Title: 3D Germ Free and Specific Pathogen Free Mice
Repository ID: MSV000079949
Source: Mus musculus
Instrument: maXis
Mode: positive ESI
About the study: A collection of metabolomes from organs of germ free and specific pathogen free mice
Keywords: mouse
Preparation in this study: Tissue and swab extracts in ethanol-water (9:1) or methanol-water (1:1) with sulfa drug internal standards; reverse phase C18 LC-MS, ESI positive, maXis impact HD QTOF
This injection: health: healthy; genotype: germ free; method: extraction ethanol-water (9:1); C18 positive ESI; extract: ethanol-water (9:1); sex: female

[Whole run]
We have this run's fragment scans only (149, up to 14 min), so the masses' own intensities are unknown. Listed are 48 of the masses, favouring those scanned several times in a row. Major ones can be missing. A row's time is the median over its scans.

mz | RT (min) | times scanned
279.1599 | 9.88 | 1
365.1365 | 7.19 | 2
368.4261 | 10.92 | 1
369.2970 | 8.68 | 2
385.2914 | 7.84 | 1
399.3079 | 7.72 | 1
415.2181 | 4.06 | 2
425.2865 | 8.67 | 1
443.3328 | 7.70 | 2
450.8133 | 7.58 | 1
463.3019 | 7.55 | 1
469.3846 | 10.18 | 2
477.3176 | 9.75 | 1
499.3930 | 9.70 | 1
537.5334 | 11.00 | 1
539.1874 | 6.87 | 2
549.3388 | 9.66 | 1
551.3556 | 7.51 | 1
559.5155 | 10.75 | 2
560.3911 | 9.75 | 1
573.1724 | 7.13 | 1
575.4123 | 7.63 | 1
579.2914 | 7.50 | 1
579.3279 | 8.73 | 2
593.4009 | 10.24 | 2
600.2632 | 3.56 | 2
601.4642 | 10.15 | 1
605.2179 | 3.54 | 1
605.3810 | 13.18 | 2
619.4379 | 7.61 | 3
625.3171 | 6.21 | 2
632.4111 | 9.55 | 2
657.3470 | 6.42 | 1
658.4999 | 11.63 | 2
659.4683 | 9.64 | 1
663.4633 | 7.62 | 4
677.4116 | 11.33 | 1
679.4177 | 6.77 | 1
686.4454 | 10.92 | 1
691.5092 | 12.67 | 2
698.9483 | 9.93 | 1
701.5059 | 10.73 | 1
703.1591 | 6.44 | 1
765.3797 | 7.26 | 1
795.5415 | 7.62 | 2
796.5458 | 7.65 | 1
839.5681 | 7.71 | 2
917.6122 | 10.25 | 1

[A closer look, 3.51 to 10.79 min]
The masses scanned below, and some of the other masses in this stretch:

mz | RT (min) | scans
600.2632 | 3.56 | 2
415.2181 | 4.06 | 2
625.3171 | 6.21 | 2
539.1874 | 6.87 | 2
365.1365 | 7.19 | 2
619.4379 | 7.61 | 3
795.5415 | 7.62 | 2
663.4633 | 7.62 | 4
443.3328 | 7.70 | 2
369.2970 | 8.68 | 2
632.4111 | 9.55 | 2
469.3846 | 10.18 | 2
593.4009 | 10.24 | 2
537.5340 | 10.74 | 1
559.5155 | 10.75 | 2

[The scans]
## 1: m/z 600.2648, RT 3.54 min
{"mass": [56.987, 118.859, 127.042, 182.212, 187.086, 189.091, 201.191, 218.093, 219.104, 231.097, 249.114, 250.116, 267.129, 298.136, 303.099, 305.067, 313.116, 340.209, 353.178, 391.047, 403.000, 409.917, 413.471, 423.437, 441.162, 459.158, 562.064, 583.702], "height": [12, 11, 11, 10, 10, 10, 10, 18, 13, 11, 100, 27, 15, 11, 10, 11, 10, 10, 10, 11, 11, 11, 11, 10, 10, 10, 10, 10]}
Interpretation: Tentatively Lyoniresinol 9'-glucoside, COc1cc(C2c3c(cc(OC)c(O)c3OC)CC(CO)C2COC2OC(CO)C(O)C(O)C2O)cc(OC)c1O or a related isomer (C28H38O13, [M+NH4]+). Class: Lignan glycosides.
Fragment ions: 189.091 C12H13O2+; 218.093 C13H14O3+•; 219.104 C16H13N+•; 249.114 C14H17O4+; 298.136 C22H18O+•; 305.067 C15H13O7+

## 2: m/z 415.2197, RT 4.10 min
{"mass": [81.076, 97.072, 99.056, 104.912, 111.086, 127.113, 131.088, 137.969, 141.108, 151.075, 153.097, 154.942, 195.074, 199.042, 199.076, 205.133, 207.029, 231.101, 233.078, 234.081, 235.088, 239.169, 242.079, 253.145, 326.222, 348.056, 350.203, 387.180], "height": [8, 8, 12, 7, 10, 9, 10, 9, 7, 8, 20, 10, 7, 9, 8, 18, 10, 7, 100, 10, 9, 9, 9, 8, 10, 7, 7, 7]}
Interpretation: Best ion formula, uncertain: C23H31N2O5+. This scan alone may not settle the call. Some main peaks are unassigned, so the spectrum may be mixed.

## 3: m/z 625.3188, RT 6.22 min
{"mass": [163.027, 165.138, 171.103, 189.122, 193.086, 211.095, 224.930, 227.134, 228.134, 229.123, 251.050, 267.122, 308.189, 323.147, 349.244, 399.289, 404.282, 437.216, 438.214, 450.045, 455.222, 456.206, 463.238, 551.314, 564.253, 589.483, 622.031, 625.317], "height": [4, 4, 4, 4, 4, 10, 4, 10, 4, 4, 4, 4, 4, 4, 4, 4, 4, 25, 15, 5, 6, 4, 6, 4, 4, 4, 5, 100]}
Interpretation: Best ion formula, uncertain: C30H50NaO12+. Another ion of the same compound would help confirm this.

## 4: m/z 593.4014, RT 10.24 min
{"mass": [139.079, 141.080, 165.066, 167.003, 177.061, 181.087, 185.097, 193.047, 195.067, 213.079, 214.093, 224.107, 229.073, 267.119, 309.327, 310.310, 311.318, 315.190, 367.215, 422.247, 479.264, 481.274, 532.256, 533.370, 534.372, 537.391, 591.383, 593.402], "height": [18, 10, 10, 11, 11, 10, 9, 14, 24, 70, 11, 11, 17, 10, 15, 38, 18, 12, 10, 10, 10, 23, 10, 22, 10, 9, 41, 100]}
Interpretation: Best ion formula, uncertain: C32H58NaO8+. This scan alone may not settle the call.

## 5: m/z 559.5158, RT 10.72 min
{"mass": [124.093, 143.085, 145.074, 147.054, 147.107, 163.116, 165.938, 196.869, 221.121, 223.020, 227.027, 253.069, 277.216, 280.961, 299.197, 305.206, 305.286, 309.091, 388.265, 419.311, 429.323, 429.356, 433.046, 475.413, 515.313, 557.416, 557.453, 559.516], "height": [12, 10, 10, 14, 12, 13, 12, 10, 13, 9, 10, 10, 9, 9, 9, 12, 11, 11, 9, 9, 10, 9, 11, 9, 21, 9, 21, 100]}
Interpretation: Best ion formula, uncertain: C34H68N2NaO2+. Another ion of the same compound would help confirm this.

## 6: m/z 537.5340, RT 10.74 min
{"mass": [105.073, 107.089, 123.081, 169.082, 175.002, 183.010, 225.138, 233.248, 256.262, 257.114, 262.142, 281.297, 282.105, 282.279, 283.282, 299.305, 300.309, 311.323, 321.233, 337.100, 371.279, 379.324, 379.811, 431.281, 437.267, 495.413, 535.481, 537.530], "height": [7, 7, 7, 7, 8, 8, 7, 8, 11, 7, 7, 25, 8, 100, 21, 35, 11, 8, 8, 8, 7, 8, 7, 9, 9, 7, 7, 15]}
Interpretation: Ion C34H69N2O2+, likely [M+H]+ of C34H68N2O2; structure open. Class: Fatty Acyls.
Fragment ions: 123.081 C8H11O+; 256.262 C16H34NO+; 282.279 C18H36NO+; 299.305 C18H39N2O+; 537.530 C34H69N2O2+ precursor
Candidates for C34H68N2O2 [M+H]+, with the chance of each: N-[2-(hexadecanoylamino)ethyl]hexadecanamide, CCCCCCCCCCCCCCCC(=O)NCCNC(=O)CCCCCCCCCCCCCCC 0.21; 2-hexyl-N-[2-(2-hexyldecanoylamino)ethyl]decanamide, CCCCCCCCC(CCCCCC)C(=O)NCCNC(=O)C(CCCCCC)CCCCCCCC 0.04; none of these 0.75

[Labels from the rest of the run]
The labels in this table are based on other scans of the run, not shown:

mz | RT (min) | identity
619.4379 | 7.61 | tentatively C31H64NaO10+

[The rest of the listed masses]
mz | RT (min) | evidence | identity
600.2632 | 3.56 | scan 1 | tentatively Lyoniresinol 9'-glucoside or an isomer, C28H38O13 [M+NH4]+
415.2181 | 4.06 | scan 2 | tentatively C23H31N2O5+ (the spectrum may be mixed)
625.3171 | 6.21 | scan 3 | tentatively C30H50NaO12+
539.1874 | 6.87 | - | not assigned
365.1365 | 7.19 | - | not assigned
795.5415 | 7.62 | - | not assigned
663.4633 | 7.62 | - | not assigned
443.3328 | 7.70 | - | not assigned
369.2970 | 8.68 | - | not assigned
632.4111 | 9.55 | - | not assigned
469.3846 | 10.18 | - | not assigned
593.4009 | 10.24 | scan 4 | tentatively C32H58NaO8+
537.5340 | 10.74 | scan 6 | probably C34H68N2O2 [M+H]+
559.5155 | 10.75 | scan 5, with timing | probably [M+Na]+ of the molecule that gives 537.5340 (C34H68N2O2)

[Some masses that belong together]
- At 10.74 min, 2 masses probably come from one molecule, C34H68N2O2: 537.5340 [M+H]+ and 559.5155 [M+Na]+.